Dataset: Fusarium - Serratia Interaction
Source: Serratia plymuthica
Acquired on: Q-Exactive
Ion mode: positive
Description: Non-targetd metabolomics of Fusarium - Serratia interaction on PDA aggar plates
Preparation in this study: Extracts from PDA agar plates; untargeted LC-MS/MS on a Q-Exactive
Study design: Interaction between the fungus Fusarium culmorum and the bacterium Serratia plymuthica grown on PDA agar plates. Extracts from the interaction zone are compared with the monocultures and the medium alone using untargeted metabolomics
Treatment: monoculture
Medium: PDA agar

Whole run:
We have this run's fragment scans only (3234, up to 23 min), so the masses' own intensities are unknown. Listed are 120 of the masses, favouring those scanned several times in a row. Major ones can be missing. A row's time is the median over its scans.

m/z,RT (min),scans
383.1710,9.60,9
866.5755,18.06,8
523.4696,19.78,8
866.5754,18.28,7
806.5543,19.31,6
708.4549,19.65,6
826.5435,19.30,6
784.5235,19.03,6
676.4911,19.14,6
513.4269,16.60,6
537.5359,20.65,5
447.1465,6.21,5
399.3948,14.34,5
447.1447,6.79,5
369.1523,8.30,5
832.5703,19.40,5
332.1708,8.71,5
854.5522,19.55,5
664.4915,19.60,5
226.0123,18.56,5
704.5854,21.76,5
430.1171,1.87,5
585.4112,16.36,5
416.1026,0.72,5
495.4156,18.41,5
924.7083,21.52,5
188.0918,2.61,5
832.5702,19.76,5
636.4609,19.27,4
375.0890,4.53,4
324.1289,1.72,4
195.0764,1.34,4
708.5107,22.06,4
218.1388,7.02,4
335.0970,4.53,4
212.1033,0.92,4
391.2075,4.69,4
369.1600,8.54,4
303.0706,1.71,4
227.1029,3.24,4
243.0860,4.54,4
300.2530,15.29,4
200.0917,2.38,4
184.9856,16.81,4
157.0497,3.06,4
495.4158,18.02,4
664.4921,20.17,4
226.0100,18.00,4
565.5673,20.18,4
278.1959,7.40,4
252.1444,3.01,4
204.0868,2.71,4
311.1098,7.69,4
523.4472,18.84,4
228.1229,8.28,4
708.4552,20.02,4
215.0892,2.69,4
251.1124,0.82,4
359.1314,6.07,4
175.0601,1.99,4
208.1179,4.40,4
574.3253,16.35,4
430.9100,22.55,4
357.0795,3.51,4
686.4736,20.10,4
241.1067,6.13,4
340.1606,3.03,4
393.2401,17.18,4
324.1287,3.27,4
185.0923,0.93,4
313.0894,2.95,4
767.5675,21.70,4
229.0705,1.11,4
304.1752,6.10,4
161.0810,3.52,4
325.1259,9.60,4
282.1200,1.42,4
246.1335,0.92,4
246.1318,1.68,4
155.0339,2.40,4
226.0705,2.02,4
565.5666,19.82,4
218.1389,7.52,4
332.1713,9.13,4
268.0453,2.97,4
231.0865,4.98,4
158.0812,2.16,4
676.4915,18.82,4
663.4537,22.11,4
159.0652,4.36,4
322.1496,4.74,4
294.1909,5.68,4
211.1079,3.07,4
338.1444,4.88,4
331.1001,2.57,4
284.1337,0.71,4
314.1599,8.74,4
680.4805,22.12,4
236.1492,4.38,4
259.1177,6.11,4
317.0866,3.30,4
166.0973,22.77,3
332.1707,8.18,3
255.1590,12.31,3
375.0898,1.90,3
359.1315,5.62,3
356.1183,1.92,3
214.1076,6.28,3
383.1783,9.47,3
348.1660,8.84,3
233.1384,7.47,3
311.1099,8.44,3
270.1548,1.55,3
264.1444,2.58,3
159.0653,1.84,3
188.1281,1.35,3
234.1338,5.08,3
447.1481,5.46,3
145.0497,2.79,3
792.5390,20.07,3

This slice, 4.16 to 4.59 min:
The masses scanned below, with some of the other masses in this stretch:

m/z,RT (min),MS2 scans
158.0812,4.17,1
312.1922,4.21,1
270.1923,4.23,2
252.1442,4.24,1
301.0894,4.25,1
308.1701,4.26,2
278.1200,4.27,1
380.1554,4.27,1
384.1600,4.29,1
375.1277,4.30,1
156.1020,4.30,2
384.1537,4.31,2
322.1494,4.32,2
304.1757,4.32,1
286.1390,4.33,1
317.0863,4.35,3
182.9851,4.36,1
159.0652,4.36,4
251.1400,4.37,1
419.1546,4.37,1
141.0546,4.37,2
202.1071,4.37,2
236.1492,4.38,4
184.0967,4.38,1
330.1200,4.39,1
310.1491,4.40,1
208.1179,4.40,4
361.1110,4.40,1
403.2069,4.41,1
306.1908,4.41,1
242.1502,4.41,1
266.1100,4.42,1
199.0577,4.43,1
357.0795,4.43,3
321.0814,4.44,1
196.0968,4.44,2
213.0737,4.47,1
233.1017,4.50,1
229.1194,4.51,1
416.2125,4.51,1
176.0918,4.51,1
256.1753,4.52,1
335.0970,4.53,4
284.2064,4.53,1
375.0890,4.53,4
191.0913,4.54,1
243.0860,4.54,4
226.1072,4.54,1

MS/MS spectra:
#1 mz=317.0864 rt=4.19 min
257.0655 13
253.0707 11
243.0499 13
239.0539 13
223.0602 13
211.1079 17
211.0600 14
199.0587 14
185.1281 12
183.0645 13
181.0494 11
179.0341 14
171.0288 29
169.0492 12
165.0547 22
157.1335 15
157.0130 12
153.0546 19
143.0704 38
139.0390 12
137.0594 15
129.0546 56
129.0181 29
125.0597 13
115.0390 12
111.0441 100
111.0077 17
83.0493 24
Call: Ion formula probably C13H17O9+. A better scan would help confirm this.
Peaks:
- 83.0493 C5H7O+
- 111.0077 C5H3O3+
- 111.0441 C6H7O2+
- 115.0390 C5H7O3+
- 125.0597 C7H9O2+
- 129.0181 C5H5O4+
- 129.0546 C6H9O3+
- 137.0594 C8H9O2+
- 139.0390 C7H7O3+
- 143.0704 C7H11O3+
- 153.0546 C8H9O3+
- 157.0130 C6H5O5+
- 165.0547 C9H9O3+
- 169.0492 C8H9O4+
- 171.0288 C7H7O5+
- 179.0341 C9H7O4+
- 181.0494 C9H9O4+
- 183.0645 C9H11O4+
- 211.0600 C10H11O5+
- 223.0602 C11H11O5+ (C2H6O4 lost)
- 239.0539 C11H11O6+ (C2H6O3 lost)
- 243.0499 C10H11O7+ (C3H6O2 lost)
- 253.0707 C12H13O6+ (CH2O2 + H2O lost)
- 257.0655 C11H13O7+ (C2H4O2 lost)

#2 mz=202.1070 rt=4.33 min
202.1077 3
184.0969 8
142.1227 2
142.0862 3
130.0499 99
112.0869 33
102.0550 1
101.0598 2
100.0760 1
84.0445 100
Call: Likely formula C9H15NO4 ([M+H]+, ion C9H16NO4+). Likely class: Carboxylic acids and derivatives.
Peaks:
- 84.0445 C4H6NO+
- 130.0499 C5H8NO3+ (C4H8O lost)
- 184.0969 C9H14NO3+ (H2O lost)
- 202.1077 C9H16NO4+ precursor

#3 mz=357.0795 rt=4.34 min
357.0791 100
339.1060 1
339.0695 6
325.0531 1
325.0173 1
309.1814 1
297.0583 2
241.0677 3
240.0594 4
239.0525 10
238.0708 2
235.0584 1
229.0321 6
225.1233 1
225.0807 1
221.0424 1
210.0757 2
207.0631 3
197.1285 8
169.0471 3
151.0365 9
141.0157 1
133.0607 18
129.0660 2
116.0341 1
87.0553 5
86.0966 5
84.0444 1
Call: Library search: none. Ranked ion formulas (unconfirmed): C11H13N6O8+, score 0.22. Neutral losses: H2O to 339.0695, C2H4O2 to 297.0583. Small ions: 129.0660 C5H9N2O2+, 87.0553 C3H7N2O+, 86.0966 C5H12N+.

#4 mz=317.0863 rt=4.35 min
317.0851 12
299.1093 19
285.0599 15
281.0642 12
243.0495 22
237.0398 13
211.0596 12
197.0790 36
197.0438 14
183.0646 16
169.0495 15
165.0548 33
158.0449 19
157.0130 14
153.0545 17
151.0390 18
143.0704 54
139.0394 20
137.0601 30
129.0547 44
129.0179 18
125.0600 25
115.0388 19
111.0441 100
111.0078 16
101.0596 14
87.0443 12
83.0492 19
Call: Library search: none. No confident formula. Neutral losses: CH4O to 285.0599, 2 H2O to 281.0642. Small ions: 143.0704 C7H11O3+, 139.0394 C7H7O3+, 125.0600 C7H9O2+, 115.0388 C5H7O3+, 111.0441 C6H7O2+, 111.0078 C5H3O3+, 87.0443 C4H7O2+.

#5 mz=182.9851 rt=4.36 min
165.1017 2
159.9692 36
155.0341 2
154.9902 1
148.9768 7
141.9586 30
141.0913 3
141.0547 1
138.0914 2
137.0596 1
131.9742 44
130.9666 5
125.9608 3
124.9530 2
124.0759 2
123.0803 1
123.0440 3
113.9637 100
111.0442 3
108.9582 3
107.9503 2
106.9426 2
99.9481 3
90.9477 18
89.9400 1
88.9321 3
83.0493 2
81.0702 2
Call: Reads as inorganic or metal-containing ion.

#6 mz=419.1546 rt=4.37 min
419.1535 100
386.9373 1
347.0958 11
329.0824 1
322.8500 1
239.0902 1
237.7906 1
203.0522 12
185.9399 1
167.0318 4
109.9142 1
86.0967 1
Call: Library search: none. Ranked ion formulas (unconfirmed): C20H24FN4O3S+, score 0.13. Small ions: 86.0967 C5H12N+.

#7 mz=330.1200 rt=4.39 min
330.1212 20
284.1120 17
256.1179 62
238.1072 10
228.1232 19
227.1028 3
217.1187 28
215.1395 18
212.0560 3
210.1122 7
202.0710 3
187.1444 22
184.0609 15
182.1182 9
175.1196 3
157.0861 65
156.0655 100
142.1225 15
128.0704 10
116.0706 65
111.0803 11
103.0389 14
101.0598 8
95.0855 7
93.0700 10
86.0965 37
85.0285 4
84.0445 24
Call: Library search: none. Ranked ion formulas (unconfirmed): C14H20NO8+, score 0.25. Neutral losses: C6H10O4 to 184.0609. Small ions: 157.0861 C8H13O3+, 116.0706 C5H10NO2+, 103.0389 C4H7O3+, 101.0598 C5H9O2+, 95.0855 C7H11+, 93.0700 C7H9+, 86.0965 C5H12N+, 84.0445 C4H6NO+.

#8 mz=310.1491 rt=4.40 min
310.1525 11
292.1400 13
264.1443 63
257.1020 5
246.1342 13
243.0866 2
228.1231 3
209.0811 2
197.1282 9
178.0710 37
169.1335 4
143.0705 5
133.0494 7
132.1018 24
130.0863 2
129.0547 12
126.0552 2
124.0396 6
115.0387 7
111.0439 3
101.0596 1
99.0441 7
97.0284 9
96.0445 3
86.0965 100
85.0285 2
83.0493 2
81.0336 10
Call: Likely formula C12H23NO8 ([M+H]+, ion C12H24NO8+). Likely class: Carboxylic acids and derivatives.
Peaks:
- 81.0336 C5H5O+
- 86.0965 C5H12N+
- 97.0284 C5H5O2+
- 99.0441 C5H7O2+
- 115.0387 C5H7O3+
- 124.0396 C6H6NO2+
- 129.0547 C6H9O3+
- 132.1018 C6H14NO2+
- 133.0494 C5H9O4+
- 143.0705 C7H11O3+
- 178.0710 C6H12NO5+
- 246.1342 C11H20NO5+ (CH2O2 + H2O lost)
- 257.1020 C12H17O6+ (2 H2O + NH3 lost)
- 264.1443 C11H22NO6+ (CH2O2 lost)
- 292.1400 C12H22NO7+ (H2O lost)
- 310.1525 C12H24NO8+ precursor
Ranked candidates for C12H23NO8 [M+H]+:
- CCC(C)C(NC(=O)C(O)C(O)C(O)C(O)CO)C(=O)O (in silico) 16%
- CC(C)CC(NC(=O)C(O)C(O)C(O)C(O)CO)C(=O)O 12%
- not listed 72%

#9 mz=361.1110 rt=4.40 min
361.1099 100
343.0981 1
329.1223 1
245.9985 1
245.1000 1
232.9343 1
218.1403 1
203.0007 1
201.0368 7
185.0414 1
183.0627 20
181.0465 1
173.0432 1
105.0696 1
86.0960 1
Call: Likely formula C13H22O10 ([M+Na]+, ion C13H22NaO10+).
Peaks:
- 181.0465 C7H10NaO4+
- 183.0627 C7H12NaO4+
- 201.0368 C6H10NaO6+
- 245.1000 C9H18NaO6+
- 361.1099 C13H22NaO10+ precursor

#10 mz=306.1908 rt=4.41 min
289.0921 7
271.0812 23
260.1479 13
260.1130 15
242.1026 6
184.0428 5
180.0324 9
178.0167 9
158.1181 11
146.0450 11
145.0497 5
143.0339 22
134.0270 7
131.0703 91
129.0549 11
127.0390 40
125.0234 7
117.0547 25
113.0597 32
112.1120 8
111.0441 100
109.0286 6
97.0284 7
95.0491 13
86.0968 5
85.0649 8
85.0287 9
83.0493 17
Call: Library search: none. No confident formula. Neutral losses: C2H6O to 260.1479. Small ions: 158.1181 C8H16NO2+, 131.0703 C6H11O3+, 129.0549 C6H9O3+, 117.0547 C5H9O3+, 112.1120 C7H14N+, 86.0968 C5H12N+, 85.0649 C5H9O+, 85.0287 C4H5O2+, 83.0493 C5H7O+.

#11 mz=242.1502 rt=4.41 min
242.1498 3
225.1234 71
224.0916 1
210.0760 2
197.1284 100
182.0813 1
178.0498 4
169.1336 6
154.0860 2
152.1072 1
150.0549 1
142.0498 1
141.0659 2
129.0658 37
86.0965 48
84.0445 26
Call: [M+H]+ of C11H19N3O3; a weak lead is CC(C)CC1NC(=O)C(CCC(N)=O)NC1=O or something close to it. Likely class: Carboxylic acids and derivatives.
Peaks:
- 84.0445 C4H6NO+
- 86.0965 C5H12N+
- 129.0658 C5H9N2O2+
- 169.1336 C9H17N2O+ (C2H3NO2 lost)
- 197.1284 C10H17N2O2+ (CH3NO lost)
- 225.1234 C11H17N2O3+ (NH3 lost)
- 242.1498 C11H20N3O3+ precursor

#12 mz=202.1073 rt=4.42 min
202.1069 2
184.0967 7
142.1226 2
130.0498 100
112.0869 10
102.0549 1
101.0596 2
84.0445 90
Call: Likely formula C9H15NO4 ([M+H]+, ion C9H16NO4+). Likely class: Carboxylic acids and derivatives.
Peaks:
- 84.0445 C4H6NO+
- 130.0498 C5H8NO3+ (C4H8O lost)
- 184.0967 C9H14NO3+ (H2O lost)
- 202.1069 C9H16NO4+ precursor

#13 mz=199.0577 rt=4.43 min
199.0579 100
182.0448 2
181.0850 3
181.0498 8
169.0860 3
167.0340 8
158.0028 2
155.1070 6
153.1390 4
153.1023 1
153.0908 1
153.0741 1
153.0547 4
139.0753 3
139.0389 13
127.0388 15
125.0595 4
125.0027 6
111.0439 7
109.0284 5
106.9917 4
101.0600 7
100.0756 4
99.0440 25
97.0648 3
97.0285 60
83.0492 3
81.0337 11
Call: Likely formula C7H12O5 ([M+Na]+, ion C7H12NaO5+).
Peaks:
- 81.0337 C5H5O+
- 83.0492 C5H7O+
- 97.0285 C5H5O2+
- 97.0648 C6H9O+
- 99.0440 C5H7O2+
- 101.0600 C5H9O2+ (C2H3NaO3 lost)
- 109.0284 C6H5O2+
- 111.0439 C6H7O2+
- 125.0595 C7H9O2+
- 127.0388 C6H7O3+
- 139.0389 C7H7O3+
- 199.0579 C7H12NaO5+ precursor

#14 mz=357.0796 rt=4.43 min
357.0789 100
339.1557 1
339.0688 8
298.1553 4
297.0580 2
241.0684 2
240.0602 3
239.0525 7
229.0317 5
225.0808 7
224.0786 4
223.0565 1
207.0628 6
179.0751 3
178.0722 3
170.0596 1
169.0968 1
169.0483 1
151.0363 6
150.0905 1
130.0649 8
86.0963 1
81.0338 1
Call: Likely formula C13H18O10 ([M+Na]+, ion C13H18NaO10+). Likely class: Carboxylic acids and derivatives. A better scan would help confirm this.
Peaks:
- 81.0338 C5H5O+
- 151.0363 C6H8NaO3+
- 207.0628 C9H12NaO4+
- 223.0565 C9H12NaO5+
- 229.0317 C7H10NaO7+
- 239.0525 C9H12NaO6+
- 241.0684 C9H14NaO6+
- 297.0580 C11H14NaO8+ (C2H4O2 lost)
- 339.0688 C13H16NaO9+ (H2O lost)
- 357.0789 C13H18NaO10+ precursor

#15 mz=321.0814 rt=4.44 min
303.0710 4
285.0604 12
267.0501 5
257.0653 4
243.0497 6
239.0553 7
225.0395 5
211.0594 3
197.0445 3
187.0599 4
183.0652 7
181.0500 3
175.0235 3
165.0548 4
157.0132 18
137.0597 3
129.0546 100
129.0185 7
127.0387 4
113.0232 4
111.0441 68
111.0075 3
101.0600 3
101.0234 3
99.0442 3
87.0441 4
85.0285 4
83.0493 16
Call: Composition C12H17O10+; not identified further.
Peaks:
- 83.0493 C5H7O+
- 111.0441 C6H7O2+
- 127.0387 C6H7O3+
- 129.0185 C5H5O4+
- 129.0546 C6H9O3+
- 157.0132 C6H5O5+
- 183.0652 C9H11O4+
- 225.0395 C10H9O6+
- 239.0553 C11H11O6+
- 243.0497 C10H11O7+ (C2H6O3 lost)
- 267.0501 C12H11O7+ (3 H2O lost)
- 285.0604 C12H13O8+ (2 H2O lost)
- 303.0710 C12H15O9+ (H2O lost)

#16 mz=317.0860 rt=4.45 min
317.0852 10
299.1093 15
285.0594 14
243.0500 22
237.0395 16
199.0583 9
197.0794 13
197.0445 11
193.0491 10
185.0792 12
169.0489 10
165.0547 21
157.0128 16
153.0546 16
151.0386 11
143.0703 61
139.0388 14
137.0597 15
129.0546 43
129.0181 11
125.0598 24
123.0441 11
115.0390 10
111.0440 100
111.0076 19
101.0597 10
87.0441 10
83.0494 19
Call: Composition C13H17O9+; not identified further.
Peaks:
- 83.0494 C5H7O+
- 87.0441 C4H7O2+
- 101.0597 C5H9O2+
- 111.0076 C5H3O3+
- 111.0440 C6H7O2+
- 115.0390 C5H7O3+
- 123.0441 C7H7O2+
- 125.0598 C7H9O2+
- 129.0181 C5H5O4+
- 129.0546 C6H9O3+
- 137.0597 C8H9O2+
- 139.0388 C7H7O3+
- 143.0703 C7H11O3+
- 151.0386 C8H7O3+
- 153.0546 C8H9O3+
- 157.0128 C6H5O5+
- 165.0547 C9H9O3+
- 169.0489 C8H9O4+
- 193.0491 C10H9O4+
- 197.0445 C9H9O5+
- 237.0395 C11H9O6+
- 243.0500 C10H11O7+ (C3H6O2 lost)
- 285.0594 C12H13O8+ (CH4O lost)
- 317.0852 C13H17O9+ precursor

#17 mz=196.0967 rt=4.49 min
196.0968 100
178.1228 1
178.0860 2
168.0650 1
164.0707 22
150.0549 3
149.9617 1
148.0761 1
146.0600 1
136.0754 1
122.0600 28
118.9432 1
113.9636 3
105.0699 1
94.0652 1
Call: Likely formula C10H13NO3 ([M+H]+, ion C10H14NO3+).
Peaks:
- 122.0600 C7H8NO+ (C3H6O2 lost)
- 146.0600 C9H8NO+
- 150.0549 C8H8NO2+ (C2H6O lost)
- 164.0707 C9H10NO2+ (CH4O lost)
- 178.0860 C10H12NO2+ (H2O lost)
- 196.0968 C10H14NO3+ precursor
Ranked candidates for C10H13NO3 [M+H]+:
- methyl 3-(3-amino-4-hydroxyphenyl)propanoate, COC(=O)CCc1ccc(O)c(N)c1 6%
- Venezueline G, COCc1ccc(O)c(NC(C)=O)c1 4%
- not listed 90%

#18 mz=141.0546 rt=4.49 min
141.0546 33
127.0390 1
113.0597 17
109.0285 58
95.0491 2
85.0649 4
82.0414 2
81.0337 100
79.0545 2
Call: Composition C7H9O3+; not identified further.
Peaks:
- 81.0337 C5H5O+ (C2H4O2 lost)
- 85.0649 C5H9O+ (C2O2 lost)
- 109.0285 C6H5O2+ (CH4O lost)
- 113.0597 C6H9O2+ (CO lost)
- 141.0546 C7H9O3+ precursor

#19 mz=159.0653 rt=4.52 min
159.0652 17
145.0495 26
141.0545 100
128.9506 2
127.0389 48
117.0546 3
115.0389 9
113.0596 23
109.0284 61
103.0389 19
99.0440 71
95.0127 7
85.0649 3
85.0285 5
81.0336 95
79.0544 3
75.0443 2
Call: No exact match. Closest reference: 3-hydroxy-4-methoxy-2,3-dihydropyran-6-one, COC1=CC(=O)OCC1O ([M+H]+ 145.0495), shifted by +14.0157 (+CH2). Likely C7H10O4, observed as [M+H]+. The formula is firmer than the structure.
Peaks:
- 75.0443 C3H7O2+ (C4H4O2 lost)
- 81.0336 C5H5O+ (C2H6O3 lost)
- 85.0285 C4H5O2+ (C3H6O2 lost)
- 85.0649 C5H9O+ (C2H2O3 lost)
- 95.0127 C5H3O2+
- 99.0440 C5H7O2+ (C2H4O2 lost)
- 109.0284 C6H5O2+
- 113.0596 C6H9O2+ (CH2O2 lost)
- 127.0389 C6H7O3+ (CH4O lost)
- 141.0545 C7H9O3+ (H2O lost)
- 159.0652 C7H11O4+ precursor

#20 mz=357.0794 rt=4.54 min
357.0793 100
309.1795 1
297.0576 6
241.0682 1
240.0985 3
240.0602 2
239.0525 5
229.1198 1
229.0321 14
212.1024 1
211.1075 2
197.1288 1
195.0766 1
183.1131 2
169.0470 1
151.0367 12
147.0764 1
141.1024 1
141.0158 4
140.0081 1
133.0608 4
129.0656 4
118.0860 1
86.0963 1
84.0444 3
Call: Likely formula C13H18O10 ([M+Na]+, ion C13H18NaO10+). Likely class: Carboxylic acids and derivatives.
Peaks:
- 141.0158 C4H6NaO4+
- 151.0367 C6H8NaO3+
- 229.0321 C7H10NaO7+
- 239.0525 C9H12NaO6+
- 241.0682 C9H14NaO6+
- 297.0576 C11H14NaO8+ (C2H4O2 lost)
- 357.0793 C13H18NaO10+ precursor

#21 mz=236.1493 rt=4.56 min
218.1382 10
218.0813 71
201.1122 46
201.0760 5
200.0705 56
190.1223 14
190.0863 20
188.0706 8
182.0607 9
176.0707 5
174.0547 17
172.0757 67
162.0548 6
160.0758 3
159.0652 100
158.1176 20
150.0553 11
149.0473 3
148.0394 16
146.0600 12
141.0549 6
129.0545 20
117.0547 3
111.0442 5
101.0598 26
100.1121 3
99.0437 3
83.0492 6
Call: Ion formula probably C10H22NO5+.

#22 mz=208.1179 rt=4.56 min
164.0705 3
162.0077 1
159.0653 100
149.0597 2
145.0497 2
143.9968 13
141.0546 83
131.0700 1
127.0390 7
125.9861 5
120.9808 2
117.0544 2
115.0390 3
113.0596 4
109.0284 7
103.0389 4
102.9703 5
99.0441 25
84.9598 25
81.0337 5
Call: Likely formula C8H14O5 ([M+NH4]+, ion C8H18NO5+).
Peaks:
- 81.0337 C5H5O+
- 99.0441 C5H7O2+
- 109.0284 C6H5O2+
- 127.0390 C6H7O3+
- 141.0546 C7H9O3+
- 159.0653 C7H11O4+
Ranked candidates for C8H14O5 [M+NH4]+:
- COCC1OC(C(=O)OC)CC1O 5%
- dimethyl 2-(2-hydroxypropyl)propanedioate, COC(=O)C(CC(C)O)C(=O)OC 5%
- methyl (2S,4R,6R)-4-hydroxy-6-methoxyoxane-2-carboxylate, COC(=O)C1CC(O)CC(OC)O1 3%
- not listed 87%

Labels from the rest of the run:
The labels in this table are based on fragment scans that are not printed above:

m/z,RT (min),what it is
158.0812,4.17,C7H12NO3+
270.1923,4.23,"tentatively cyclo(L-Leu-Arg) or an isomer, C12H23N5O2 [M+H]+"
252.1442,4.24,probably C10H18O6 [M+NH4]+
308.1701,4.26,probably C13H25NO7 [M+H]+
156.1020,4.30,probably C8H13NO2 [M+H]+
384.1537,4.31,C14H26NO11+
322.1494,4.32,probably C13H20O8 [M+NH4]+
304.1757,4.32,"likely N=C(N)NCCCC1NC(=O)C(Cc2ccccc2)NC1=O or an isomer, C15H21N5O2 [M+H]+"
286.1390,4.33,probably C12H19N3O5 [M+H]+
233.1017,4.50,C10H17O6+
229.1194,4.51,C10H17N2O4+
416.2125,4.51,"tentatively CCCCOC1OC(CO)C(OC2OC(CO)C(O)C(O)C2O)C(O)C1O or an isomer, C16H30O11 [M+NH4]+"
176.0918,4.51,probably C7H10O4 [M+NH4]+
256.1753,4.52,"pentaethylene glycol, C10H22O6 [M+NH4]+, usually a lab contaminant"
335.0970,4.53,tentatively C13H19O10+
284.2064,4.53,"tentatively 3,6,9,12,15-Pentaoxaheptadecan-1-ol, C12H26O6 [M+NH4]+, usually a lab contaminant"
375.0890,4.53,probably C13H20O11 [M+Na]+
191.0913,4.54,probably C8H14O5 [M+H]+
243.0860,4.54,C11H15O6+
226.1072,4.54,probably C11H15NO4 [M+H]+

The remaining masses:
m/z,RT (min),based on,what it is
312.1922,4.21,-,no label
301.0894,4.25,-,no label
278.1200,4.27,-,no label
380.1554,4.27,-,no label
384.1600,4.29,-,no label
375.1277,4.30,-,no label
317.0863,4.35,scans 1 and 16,tentatively C13H17O9+
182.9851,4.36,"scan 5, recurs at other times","probably an inorganic or metal-containing ion (perhaps background, or a peak's tail)"
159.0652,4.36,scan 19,probably C7H10O4 [M+H]+
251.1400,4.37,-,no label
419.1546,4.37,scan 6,no label
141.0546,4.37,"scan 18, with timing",probably [M+H-H2O]+ of the molecule that gives 159.0652 (C7H10O4)
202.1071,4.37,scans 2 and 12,probably C9H15NO4 [M+H]+
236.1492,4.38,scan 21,tentatively C10H22NO5+
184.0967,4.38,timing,probably [M+H-H2O]+ of the molecule that gives 202.1071 (C9H15NO4)
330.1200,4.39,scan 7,no label
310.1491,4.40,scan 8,probably C12H23NO8 [M+H]+
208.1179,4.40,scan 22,probably C8H14O5 [M+NH4]+
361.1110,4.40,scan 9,probably C13H22O10 [M+Na]+
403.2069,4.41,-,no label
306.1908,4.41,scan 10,no label
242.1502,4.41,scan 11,"tentatively CC(C)CC1NC(=O)C(CCC(N)=O)NC1=O or an isomer, C11H19N3O3 [M+H]+"
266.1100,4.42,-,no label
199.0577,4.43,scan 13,probably C7H12O5 [M+Na]+
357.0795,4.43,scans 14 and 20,probably C13H18O10 [M+Na]+
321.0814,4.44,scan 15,C12H17O10+
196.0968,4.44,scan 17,probably C10H13NO3 [M+H]+
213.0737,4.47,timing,probably [M+Na]+ of the molecule that gives 208.1179 (C8H14O5)

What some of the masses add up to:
- At 4.36 min, 2 masses probably come from one molecule, C7H10O4: 159.0652 [M+H]+ and 141.0546 [M+H-H2O]+.
- At 4.37 min, 2 masses probably come from one molecule, C9H15NO4: 202.1071 [M+H]+ and 184.0967 [M+H-H2O]+.
- At 4.40 min, 2 masses probably come from one molecule, C8H14O5: 208.1179 [M+NH4]+ and 213.0737 [M+Na]+.